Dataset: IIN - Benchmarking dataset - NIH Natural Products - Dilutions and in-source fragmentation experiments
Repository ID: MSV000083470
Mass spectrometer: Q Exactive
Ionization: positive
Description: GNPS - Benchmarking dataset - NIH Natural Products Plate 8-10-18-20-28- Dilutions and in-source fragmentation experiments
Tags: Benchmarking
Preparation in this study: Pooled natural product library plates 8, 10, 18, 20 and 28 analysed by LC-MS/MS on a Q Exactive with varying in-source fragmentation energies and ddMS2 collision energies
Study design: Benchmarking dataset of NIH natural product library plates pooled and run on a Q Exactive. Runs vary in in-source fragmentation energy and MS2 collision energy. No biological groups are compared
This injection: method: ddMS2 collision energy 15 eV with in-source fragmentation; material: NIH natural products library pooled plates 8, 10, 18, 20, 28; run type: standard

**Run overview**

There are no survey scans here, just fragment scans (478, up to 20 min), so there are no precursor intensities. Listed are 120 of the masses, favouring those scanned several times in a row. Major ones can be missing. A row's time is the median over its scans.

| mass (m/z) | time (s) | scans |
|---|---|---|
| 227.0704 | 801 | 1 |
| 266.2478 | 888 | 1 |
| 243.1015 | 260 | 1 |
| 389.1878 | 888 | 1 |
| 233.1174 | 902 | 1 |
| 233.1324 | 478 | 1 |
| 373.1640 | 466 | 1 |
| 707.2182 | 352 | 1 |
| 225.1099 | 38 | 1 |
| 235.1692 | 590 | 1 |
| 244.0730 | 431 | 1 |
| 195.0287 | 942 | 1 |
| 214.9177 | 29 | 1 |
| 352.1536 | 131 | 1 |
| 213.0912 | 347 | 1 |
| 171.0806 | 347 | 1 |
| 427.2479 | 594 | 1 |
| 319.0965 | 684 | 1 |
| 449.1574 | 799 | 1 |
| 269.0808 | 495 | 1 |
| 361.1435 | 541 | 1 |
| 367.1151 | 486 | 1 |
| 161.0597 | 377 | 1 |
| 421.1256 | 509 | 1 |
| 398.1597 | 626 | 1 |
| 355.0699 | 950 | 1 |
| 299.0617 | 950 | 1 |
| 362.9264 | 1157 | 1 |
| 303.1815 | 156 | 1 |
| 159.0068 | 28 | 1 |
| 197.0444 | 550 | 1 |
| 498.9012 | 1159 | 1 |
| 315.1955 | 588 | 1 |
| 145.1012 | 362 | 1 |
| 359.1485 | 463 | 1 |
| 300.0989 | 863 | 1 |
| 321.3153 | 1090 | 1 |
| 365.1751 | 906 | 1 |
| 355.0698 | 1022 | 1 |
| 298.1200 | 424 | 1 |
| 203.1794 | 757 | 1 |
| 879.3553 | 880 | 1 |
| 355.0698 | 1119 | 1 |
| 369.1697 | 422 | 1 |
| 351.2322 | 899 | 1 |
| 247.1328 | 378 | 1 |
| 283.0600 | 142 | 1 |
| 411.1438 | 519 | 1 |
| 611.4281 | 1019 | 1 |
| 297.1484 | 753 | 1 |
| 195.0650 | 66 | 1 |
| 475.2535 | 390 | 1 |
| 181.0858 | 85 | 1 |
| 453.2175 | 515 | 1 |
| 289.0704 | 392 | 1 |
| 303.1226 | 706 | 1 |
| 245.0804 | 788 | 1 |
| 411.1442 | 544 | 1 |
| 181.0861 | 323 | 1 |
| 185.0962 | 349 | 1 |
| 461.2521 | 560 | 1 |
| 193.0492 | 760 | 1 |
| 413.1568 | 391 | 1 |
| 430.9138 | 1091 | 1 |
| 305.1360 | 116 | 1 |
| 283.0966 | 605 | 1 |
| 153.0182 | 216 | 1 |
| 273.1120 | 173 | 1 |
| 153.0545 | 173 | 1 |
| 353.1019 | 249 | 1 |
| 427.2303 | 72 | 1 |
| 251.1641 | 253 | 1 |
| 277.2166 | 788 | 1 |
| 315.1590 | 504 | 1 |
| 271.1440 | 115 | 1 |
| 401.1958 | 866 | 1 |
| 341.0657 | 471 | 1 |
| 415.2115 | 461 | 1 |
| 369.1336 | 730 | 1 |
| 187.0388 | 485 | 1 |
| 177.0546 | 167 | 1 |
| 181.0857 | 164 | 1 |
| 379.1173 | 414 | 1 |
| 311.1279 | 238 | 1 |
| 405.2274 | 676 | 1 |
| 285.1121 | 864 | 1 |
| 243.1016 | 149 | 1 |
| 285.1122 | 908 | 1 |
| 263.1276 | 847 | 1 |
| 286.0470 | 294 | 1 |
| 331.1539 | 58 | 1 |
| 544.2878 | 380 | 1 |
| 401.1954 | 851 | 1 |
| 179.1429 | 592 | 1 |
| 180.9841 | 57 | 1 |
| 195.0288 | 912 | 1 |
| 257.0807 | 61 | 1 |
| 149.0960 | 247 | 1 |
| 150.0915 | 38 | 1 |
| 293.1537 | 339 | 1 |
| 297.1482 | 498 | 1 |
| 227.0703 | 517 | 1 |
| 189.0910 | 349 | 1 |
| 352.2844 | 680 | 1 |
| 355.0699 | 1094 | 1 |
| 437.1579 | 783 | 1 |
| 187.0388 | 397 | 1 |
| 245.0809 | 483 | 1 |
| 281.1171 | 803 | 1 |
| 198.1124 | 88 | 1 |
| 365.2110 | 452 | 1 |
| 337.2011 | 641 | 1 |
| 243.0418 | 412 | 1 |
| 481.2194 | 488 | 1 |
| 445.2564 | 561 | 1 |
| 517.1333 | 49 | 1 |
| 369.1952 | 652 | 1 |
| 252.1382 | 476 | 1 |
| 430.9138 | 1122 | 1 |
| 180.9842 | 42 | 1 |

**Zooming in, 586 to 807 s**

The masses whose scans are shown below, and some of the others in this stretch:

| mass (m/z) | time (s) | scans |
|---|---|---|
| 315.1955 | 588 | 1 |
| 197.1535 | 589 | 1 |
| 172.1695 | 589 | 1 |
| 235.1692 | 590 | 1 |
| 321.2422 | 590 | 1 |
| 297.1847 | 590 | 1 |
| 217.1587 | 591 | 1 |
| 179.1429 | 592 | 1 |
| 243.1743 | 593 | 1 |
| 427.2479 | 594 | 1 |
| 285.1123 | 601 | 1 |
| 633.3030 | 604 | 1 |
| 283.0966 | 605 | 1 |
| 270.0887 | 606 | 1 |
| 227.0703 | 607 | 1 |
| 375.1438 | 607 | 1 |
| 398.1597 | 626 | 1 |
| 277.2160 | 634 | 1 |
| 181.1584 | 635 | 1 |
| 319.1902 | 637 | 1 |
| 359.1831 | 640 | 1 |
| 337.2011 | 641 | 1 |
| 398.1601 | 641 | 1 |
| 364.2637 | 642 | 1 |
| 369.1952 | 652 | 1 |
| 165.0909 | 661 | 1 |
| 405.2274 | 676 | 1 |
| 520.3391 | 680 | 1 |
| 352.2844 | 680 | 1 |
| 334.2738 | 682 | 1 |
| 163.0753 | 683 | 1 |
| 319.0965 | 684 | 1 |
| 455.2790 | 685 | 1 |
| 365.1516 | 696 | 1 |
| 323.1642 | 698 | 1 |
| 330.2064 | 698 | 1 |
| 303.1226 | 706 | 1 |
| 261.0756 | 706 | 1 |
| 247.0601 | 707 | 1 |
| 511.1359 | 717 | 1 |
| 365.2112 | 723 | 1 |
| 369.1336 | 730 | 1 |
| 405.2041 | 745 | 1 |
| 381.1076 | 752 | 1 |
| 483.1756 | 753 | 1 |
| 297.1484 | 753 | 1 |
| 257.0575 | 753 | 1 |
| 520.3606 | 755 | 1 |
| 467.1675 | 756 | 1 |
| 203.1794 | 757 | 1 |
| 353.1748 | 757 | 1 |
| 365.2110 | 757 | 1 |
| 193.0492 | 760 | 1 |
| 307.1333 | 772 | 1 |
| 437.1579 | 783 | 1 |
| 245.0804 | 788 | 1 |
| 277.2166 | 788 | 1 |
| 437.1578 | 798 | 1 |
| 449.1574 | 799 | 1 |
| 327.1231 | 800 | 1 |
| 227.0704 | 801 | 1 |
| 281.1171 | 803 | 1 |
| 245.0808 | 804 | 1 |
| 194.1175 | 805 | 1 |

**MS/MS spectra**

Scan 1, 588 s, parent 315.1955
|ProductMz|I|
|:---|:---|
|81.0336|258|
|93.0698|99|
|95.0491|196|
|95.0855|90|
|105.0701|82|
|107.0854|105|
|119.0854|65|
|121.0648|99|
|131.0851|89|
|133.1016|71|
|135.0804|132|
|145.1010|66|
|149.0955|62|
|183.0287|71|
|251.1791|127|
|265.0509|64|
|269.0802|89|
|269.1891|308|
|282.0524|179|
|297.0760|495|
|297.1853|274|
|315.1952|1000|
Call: Losses from the precursor: H2O to 297.1853, CH2O2 to 269.1891, CH2O2 + H2O to 251.1791. The ion is C20H27O3+. Confidence 1.00. Class: Prenol lipids.

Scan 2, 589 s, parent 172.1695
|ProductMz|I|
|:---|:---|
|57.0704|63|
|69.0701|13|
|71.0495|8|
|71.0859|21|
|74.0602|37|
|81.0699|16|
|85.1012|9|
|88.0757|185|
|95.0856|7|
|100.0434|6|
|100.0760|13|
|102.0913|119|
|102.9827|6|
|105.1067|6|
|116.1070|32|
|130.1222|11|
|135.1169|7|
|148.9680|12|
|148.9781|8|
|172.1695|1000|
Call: Losses from the precursor: C4H8 to 116.1070. Assigned ions: 102.0913 C5H12NO+, 88.0757 C4H10NO+, 74.0602 C3H8NO+, 57.0704 C4H9+. Likely Decanamide, CCCCCCCCCC(N)=O (C10H21NO, [M+H]+). Confidence 0.74. Class: Fatty Acyls.
Possible structures for C10H21NO [M+H]+ (probability): Decanamide, CCCCCCCCCC(N)=O: 0.74; none of these: 0.26

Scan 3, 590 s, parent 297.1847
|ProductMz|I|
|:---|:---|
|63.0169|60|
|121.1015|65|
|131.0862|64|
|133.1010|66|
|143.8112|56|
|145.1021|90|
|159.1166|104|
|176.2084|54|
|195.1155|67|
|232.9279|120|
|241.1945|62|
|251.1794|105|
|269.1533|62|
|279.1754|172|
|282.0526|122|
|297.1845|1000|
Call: Losses from the precursor: C2H4 to 269.1533, CH2O2 to 251.1794. Peaks explained: 251.1794 C19H23+, 159.1166 C12H15+, 133.1010 C10H13+. The ion is C20H25O2+.

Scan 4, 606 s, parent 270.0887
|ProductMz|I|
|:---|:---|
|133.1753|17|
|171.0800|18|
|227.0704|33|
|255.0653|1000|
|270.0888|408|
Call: Best ion formula, uncertain: C17H13NNaO+. Confidence 0.81.

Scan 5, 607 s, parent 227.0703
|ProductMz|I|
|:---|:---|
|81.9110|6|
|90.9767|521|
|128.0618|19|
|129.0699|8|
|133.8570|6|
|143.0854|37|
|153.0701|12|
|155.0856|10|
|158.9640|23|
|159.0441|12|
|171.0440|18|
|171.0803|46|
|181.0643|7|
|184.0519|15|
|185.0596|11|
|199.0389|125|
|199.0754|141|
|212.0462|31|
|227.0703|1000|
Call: Losses from the precursor: CO to 199.0754, C2H4 to 199.0389. Peaks explained: 199.0754 C13H11O2+, 199.0389 C12H7O3+, 171.0803 C12H11O+, 143.0854 C11H11+. The ion is C14H11O3+.

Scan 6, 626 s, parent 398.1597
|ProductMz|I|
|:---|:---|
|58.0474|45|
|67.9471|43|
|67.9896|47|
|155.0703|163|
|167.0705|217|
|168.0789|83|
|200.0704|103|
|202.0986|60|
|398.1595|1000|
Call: Fragment formulas: 200.0704 C12H10NO2+, 167.0705 C9H11O3+, 155.0703 C8H11O3+. Best ion formula, uncertain: C22H24NO6+. Confidence 0.66.
Possible structures for C22H23NO6 [M+H]+ (probability): COc1oc(C2CC(=CC(C)=Cc3ccc([N+](=O)[O-])cc3)CO2)c(C)c(=O)c1C: 0.50; Mycolutein, COc1oc(C2CCC(=CC(C)=Cc3ccc([N+](=O)[O-])cc3)O2)c(C)c(=O)c1C: 0.08; isoaureothine, COc1c(C)c(C2CC(=CC(C)=Cc3ccc([N+](=O)[O-])cc3)CO2)oc(=O)c1C: 0.04; none of these: 0.38

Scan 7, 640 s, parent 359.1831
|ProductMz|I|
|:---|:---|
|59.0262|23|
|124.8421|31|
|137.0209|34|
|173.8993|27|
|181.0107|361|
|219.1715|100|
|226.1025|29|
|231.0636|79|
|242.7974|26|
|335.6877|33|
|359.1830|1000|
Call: Best ion formula, uncertain: C19H28NaO5+. A better scan would help confirm this. Confidence 0.81.

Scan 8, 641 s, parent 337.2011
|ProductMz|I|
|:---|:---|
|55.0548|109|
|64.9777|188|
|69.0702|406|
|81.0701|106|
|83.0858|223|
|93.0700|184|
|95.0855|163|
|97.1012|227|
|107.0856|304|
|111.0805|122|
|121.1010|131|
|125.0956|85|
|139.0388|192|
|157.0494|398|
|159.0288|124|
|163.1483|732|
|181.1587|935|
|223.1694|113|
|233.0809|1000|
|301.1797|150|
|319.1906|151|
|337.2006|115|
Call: Losses from the precursor: H2O to 319.1906, 2 H2O to 301.1797. Fragment formulas: 181.1587 C12H21O+, 163.1483 C12H19+, 157.0494 C7H9O4+, 107.0856 C8H11+, 97.1012 C7H13+, 69.0702 C5H9+. The ion is C19H29O5+. Confidence 0.93.

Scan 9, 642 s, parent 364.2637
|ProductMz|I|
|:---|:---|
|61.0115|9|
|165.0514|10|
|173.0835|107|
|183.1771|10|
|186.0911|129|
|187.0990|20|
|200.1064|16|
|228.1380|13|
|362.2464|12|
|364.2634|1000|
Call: Peaks explained: 228.1380 C15H18NO+, 200.1064 C13H14NO+, 186.0911 C12H12NO+. [M+H]+ of C25H33NO; a weak lead is CCC=CCC=CCC=CCCCCCc1cc(=O)c2ccccc2n1C or something close to it. Confidence 0.57. Class: Quinolines and derivatives.

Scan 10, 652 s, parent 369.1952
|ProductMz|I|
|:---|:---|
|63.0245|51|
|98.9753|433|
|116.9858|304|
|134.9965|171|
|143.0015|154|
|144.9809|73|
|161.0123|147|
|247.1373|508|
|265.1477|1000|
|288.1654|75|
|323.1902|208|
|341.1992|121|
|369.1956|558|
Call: Probably not a sample metabolite as such: calcium adduct ion, CaC18H33O5+. Confidence 0.67.

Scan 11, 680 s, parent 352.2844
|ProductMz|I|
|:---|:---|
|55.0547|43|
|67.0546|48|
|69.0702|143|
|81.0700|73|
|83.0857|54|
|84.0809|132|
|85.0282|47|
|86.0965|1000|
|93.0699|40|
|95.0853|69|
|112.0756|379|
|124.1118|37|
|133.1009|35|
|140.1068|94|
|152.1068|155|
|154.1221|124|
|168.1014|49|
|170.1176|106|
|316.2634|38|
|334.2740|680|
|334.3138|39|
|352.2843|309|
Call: Losses from the precursor: H2O to 334.2740. Assigned ions: 334.2740 C21H36NO2+, 112.0756 C6H10NO+, 86.0965 C5H12N+. Tentatively the lipid FA 16:2;O2 amide of piperidine (C21H37NO3, [M+H]+). Confidence 0.51.

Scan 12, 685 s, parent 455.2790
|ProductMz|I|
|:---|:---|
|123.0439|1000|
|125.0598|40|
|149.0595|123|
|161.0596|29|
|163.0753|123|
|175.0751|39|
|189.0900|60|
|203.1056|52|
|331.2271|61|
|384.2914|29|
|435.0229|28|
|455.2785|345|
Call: Likely formula C28H38O5 ([M+H]+, ion C28H39O5+). Confidence 0.88.
Possible structures for C28H38O5 [M+H]+ (probability): O=C(CCCC=CCCCCCCCCCc1cc(O)cc(O)c1)Cc1cc(O)cc(O)c1 (in silico): 0.08; COc1cc(O)cc(C(=O)CCCCCCCCC=CCCCCc2cc(O)cc(O)c2)c1 (in silico): 0.05; none of these: 0.87

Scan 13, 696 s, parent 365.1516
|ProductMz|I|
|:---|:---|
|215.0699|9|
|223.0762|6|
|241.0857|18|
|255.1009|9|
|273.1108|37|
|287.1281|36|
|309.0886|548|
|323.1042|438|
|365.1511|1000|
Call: Losses from the precursor: C3H6 to 323.1042, C4H8 to 309.0886. Tentative formulas, best first: C19H26O5P+, score 0.15.

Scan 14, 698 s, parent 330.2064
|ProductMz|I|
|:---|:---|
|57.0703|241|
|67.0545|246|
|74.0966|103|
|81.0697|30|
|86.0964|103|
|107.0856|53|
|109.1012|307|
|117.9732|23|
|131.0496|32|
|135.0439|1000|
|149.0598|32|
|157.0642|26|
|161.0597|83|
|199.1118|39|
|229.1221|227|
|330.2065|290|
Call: Assigned product ions: 135.0439 C8H7O2+, 109.1012 C8H13+. [M+H]+ of C20H27NO3; a weak lead is Retrofractamide C, CC(C)CNC(=O)C=CCCCCC=Cc1ccc2c(c1)OCO2 or something close to it. Confidence 0.51. Class: Benzodioxoles.
Possible structures for C20H27NO3 [M+H]+ (probability): Retrofractamide C, CC(C)CNC(=O)C=CCCCCC=Cc1ccc2c(c1)OCO2: 0.28; CCC(C)NC(=O)C=CCCCCC=Cc1ccc2c(c1)OCO2 (in silico): 0.06; none of these: 0.66

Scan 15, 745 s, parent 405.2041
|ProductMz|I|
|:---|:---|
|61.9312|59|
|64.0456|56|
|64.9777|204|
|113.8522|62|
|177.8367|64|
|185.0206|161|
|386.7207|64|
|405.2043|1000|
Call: Best ion formula, uncertain: C24H30NaO4+. This ion alone may not settle the call.

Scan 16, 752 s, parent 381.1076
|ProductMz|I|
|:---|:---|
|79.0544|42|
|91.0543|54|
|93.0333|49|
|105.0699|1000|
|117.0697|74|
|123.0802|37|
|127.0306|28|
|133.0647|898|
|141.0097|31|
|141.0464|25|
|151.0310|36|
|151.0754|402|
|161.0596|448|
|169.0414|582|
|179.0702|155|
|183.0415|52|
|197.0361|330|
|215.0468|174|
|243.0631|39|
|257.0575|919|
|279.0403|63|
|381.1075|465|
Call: Fragments with one fitting formula: 151.0754 C9H11O2+, 117.0697 C9H9+, 105.0699 C8H9+, 91.0543 C7H7+. Tentative formulas, best first: C16H23NaO7P+, score 0.12.

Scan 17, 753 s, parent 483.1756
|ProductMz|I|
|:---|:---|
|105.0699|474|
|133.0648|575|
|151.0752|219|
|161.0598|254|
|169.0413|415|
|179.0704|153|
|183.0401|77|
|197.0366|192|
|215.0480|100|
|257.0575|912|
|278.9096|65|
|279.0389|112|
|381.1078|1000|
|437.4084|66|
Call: Peaks explained: 381.1078 C17H23ClNaO6+, 169.0413 C9H10ClO+, 161.0598 C10H9O2+, 151.0752 C9H11O2+, 133.0648 C9H9O+, 105.0699 C8H9+. [M+Na]+ of C22H33ClO8; best candidate, uncertain: Chlorovaltrate K, CC(=O)OC1CC2C(COC(=O)CC(C)C)=COC(OC(=O)CC(C)C)C2C1(O)CCl. Confidence 0.60. Class: Prenol lipids.
Possible structures for C22H33ClO8 [M+Na]+ (probability): Chlorovaltrate K, CC(=O)OC1CC2C(COC(=O)CC(C)C)=COC(OC(=O)CC(C)C)C2C1(O)CCl: 0.60; CC(=O)OC1(CCl)C(O)CC2C(COC(=O)CC(C)C)=COC(OC(=O)CC(C)C)C21 (in silico): 0.03; none of these: 0.37

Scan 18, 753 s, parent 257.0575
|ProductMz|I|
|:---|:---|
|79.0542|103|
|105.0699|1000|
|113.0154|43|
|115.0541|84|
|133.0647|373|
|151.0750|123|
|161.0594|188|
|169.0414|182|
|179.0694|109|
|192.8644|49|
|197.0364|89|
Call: Peaks explained: 169.0414 C9H10ClO+, 161.0594 C10H9O2+, 133.0647 C9H9O+, 105.0699 C8H9+. Best ion formula, uncertain: C12H14ClO4+. Confidence 0.67.

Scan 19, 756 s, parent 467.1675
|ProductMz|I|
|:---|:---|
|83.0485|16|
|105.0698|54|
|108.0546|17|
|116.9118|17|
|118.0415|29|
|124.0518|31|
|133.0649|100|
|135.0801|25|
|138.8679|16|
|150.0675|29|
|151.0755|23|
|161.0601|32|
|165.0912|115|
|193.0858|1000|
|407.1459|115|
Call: Losses from the precursor: C2H4O2 to 407.1459. Assigned product ions: 407.1459 C22H24NaO6+, 193.0858 C11H13O3+, 165.0912 C10H13O2+. [M+Na]+ of C24H28O8; best candidate, uncertain: C=CCc1cc(OC)c(OC(C)C(OC(C)=O)c2cc(OC)c3c(c2)OCO3)c(OC)c1. Confidence 0.62. Class: Benzene and substituted derivatives.
Possible structures for C24H28O8 [M+Na]+ (probability): C=CCc1cc(OC)c(OC(C)C(OC(C)=O)c2cc(OC)c3c(c2)OCO3)c(OC)c1: 0.62; none of these: 0.38

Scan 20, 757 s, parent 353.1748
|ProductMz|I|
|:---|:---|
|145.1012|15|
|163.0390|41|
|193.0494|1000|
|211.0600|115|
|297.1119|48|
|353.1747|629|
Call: Fragment formulas: 297.1119 C18H17O4+, 193.0494 C10H9O4+, 163.0390 C9H7O3+. Likely formula C22H24O4 ([M+H]+, ion C22H25O4+). Confidence 0.72.

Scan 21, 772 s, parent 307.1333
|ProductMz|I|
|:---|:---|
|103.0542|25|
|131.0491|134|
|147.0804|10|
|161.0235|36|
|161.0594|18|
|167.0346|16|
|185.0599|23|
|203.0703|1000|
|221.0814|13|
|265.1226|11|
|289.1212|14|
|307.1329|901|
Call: Assigned ions: 203.0703 C12H11O3+, 131.0491 C9H7O+. Likely lonchocarpin, CC1(C)C=Cc2c(ccc(C(=O)C=Cc3ccccc3)c2O)O1 or a close isomer (C20H18O3, [M+H]+). Confidence 0.72. Class: Linear 1,3-diarylpropanoids.
Possible structures for C20H18O3 [M+H]+ (probability): lonchocarpin, CC1(C)C=Cc2c(ccc(C(=O)C=Cc3ccccc3)c2O)O1: 0.20; none of these: 0.80

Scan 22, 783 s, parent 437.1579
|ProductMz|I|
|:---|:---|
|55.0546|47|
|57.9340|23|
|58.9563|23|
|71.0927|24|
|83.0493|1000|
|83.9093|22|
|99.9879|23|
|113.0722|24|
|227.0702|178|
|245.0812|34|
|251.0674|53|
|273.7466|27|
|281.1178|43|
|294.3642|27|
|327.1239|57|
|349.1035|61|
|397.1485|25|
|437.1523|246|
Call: Fragments: 227.0702 C14H11O3+, 83.0493 C5H7O+. Likely formula C23H26O7 ([M+Na]+, ion C23H26NaO7+). Confidence 0.86.
Possible structures for C23H26O7 [M+Na]+ (probability): CC(C)=CC(=O)OC1C(OC(=O)C(C)C)c2c(ccc3ccc(=O)oc23)OC1(C)C: 0.44; CC=C(C)C(=O)OC1C(OC(=O)C(C)C)c2c(ccc3ccc(=O)oc23)OC1(C)C: 0.06; none of these: 0.50

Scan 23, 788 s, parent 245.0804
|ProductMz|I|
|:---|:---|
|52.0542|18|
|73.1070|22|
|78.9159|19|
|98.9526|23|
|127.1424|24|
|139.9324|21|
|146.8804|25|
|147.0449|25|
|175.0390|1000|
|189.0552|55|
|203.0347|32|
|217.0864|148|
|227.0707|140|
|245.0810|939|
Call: Losses from the precursor: H2O to 227.0707, CO to 217.0864. Assigned product ions: 227.0707 C14H11O3+, 217.0864 C13H13O3+, 189.0552 C11H9O3+, 175.0390 C10H7O3+. Likely formula C14H12O4 ([M+H]+, ion C14H13O4+). Confidence 0.72. Class: Coumarins and derivatives.

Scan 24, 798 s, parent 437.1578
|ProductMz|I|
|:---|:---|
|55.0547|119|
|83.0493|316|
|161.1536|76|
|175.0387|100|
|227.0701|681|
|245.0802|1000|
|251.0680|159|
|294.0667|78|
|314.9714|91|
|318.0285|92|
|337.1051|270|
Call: Assigned ions: 337.1051 C18H18NaO5+, 245.0802 C14H13O4+, 227.0701 C14H11O3+, 83.0493 C5H7O+. [M+Na]+ of C23H26O7; a weak lead is CC(C)=CC(=O)OC1c2c(ccc3ccc(=O)oc23)OC(C)(C)C1OC(=O)C(C)C or something close to it. Confidence 0.52. Class: Coumarins and derivatives.
Possible structures for C23H26O7 [M+Na]+ (probability): CC(C)=CC(=O)OC1c2c(ccc3ccc(=O)oc23)OC(C)(C)C1OC(=O)C(C)C: 0.21; CC(C)=CC(=O)OC1C(OC(=O)C(C)C)c2c(ccc3ccc(=O)oc23)OC1(C)C: 0.08; CC=C(C)C(=O)OC1c2c(ccc3ccc(=O)oc23)OC(C)(C)C1OC(=O)C(C)C (in silico): 0.05; none of these: 0.66

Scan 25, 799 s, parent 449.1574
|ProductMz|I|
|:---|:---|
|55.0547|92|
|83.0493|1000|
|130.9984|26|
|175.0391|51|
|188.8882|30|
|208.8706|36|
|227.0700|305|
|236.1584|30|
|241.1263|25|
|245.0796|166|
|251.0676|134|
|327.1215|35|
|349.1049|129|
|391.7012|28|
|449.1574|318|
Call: Fragment formulas: 251.0676 C14H12NaO3+, 227.0700 C14H11O3+, 83.0493 C5H7O+. Likely formula C24H26O7 ([M+Na]+, ion C24H26NaO7+). Confidence 0.99. Class: Coumarins and derivatives.
Possible structures for C24H26O7 [M+Na]+ (probability): CC=C(C)C(=O)OC1c2c(ccc3ccc(=O)oc23)OC(C)(C)C1OC(=O)C(C)=CC: 0.17; CC(C)=CC(=O)OC1c2c(ccc3ccc(=O)oc23)OC(C)(C)C1OC(=O)C=C(C)C: 0.13; Calipteryxin, CC=C(C)C(=O)OC1C(OC(=O)C=C(C)C)c2c(ccc3ccc(=O)oc23)OC1(C)C: 0.10; Decursidin, CC(C)=CC(=O)OC1c2cc3ccc(=O)oc3cc2OC(C)(C)C1OC(=O)C=C(C)C: 0.04; CCC=CC(=O)OC1c2c(ccc3ccc(=O)oc23)OC(C)(C)C1OC(=O)C=CCC: 0.04; none of these: 0.52

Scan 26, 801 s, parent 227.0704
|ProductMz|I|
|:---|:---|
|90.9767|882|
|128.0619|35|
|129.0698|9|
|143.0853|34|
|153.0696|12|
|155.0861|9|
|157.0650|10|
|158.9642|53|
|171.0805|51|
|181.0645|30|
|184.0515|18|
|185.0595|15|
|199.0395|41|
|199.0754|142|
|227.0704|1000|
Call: Losses from the precursor: CO to 199.0754. Peaks explained: 199.0754 C13H11O2+, 171.0805 C12H11O+. The ion is C14H11O3+.

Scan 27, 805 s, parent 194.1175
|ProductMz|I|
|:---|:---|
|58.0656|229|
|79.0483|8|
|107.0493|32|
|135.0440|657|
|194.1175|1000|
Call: Losses from the precursor: C3H9N to 135.0440. Assigned product ions: 135.0440 C8H7O2+, 107.0493 C7H7O+, 58.0656 C3H8N+. [M]+ of C11H16NO2; best candidate, uncertain: (4-carboxyphenyl)methyl-trimethylazanium, C[N+](C)(C)Cc1ccc(C(=O)O)cc1. Confidence 0.58.
Possible structures for C11H16NO2 [M]+ (probability): (4-carboxyphenyl)methyl-trimethylazanium, C[N+](C)(C)Cc1ccc(C(=O)O)cc1: 0.58; (3-carboxyphenyl)methyl-trimethylazanium, C[N+](C)(C)Cc1cccc(C(=O)O)c1: 0.06; none of these: 0.36

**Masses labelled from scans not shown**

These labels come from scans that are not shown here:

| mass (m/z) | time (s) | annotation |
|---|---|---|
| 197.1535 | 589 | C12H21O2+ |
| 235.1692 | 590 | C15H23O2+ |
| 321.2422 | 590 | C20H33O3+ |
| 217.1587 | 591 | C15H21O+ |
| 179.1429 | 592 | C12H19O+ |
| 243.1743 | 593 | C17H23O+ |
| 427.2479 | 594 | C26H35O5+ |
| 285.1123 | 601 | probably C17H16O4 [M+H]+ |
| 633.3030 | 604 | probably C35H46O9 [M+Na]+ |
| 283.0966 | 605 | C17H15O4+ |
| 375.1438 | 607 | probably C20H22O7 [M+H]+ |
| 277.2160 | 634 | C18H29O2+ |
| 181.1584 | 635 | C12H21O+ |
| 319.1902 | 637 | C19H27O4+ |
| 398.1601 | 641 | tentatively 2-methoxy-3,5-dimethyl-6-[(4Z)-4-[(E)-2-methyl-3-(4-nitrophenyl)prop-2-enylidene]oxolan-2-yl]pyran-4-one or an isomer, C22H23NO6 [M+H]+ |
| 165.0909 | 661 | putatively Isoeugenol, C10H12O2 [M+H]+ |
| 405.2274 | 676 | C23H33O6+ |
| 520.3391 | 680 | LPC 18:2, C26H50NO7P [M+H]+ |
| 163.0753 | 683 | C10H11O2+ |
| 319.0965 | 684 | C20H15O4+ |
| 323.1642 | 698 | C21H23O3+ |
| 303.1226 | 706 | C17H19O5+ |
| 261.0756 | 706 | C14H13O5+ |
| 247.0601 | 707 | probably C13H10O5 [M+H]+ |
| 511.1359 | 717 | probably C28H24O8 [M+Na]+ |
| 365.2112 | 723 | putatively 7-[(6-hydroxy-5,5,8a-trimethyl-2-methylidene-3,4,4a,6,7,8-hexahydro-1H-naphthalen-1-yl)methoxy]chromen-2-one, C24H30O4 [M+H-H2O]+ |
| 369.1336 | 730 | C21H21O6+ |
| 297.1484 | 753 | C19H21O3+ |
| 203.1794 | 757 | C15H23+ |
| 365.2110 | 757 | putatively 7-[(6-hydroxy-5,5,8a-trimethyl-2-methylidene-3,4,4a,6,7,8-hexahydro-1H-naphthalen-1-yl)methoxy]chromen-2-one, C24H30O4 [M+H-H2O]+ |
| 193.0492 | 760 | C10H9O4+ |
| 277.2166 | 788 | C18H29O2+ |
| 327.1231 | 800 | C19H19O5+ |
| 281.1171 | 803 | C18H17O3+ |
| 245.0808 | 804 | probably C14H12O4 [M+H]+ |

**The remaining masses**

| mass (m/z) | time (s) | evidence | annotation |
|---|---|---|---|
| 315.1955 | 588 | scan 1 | C20H27O3+ |
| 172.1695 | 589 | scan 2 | likely Decanamide, C10H21NO [M+H]+ |
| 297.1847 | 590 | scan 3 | probably C20H25O2+ |
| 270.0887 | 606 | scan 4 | tentatively C17H13NNaO+ |
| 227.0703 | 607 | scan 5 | probably C14H11O3+ |
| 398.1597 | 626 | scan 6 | tentatively C22H24NO6+ |
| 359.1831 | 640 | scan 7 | tentatively C19H28NaO5+ |
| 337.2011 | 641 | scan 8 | C19H29O5+ |
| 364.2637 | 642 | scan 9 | tentatively CCC=CCC=CCC=CCCCCCc1cc(=O)c2ccccc2n1C or an isomer, C25H33NO [M+H]+ |
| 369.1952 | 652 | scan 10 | probably a calcium adduct ion |
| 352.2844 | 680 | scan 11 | tentatively FA 16:2;O2 amide of piperidine, C21H37NO3 [M+H]+ |
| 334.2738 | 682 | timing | probably [M+H-H2O]+ of the molecule that gives 352.2844 (tentatively FA 16:2;O2 amide of piperidine) |
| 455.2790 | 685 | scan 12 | probably C28H38O5 [M+H]+ |
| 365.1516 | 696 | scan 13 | unlabelled |
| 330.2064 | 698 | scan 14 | tentatively Retrofractamide C or an isomer, C20H27NO3 [M+H]+ |
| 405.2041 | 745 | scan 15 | tentatively C24H30NaO4+ |
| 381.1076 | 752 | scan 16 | unlabelled |
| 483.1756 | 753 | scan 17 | tentatively Chlorovaltrate K, C22H33ClO8 [M+Na]+ |
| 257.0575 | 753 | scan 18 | tentatively C12H14ClO4+ |
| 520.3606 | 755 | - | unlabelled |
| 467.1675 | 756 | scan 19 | tentatively C=CCc1cc(OC)c(OC(C)C(OC(C)=O)c2cc(OC)c3c(c2)OCO3)c(OC)c1, C24H28O8 [M+Na]+ |
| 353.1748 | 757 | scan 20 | probably C22H24O4 [M+H]+ |
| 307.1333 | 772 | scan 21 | likely lonchocarpin or an isomer, C20H18O3 [M+H]+ |
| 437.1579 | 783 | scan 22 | probably C23H26O7 [M+Na]+ |
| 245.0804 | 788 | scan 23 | probably C14H12O4 [M+H]+ |
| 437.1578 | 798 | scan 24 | tentatively CC(C)=CC(=O)OC1c2c(ccc3ccc(=O)oc23)OC(C)(C)C1OC(=O)C(C)C or an isomer, C23H26O7 [M+Na]+ |
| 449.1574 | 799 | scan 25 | probably C24H26O7 [M+Na]+ |
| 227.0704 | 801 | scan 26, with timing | probably [M+H-H2O]+ of the molecule that gives 245.0808 (C14H12O4) |
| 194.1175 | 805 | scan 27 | tentatively (4-carboxyphenyl)methyl-trimethylazanium, C11H16NO2 [M]+, usually a lab contaminant |

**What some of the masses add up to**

- At 680 s, 2 masses probably come from one molecule, tentatively FA 16:2;O2 amide of piperidine (C21H37NO3): 352.2844 [M+H]+ and 334.2738 [M+H-H2O]+.
- At 804 s, 2 masses probably come from one molecule, C14H12O4: 245.0808 [M+H]+ and 227.0704 [M+H-H2O]+.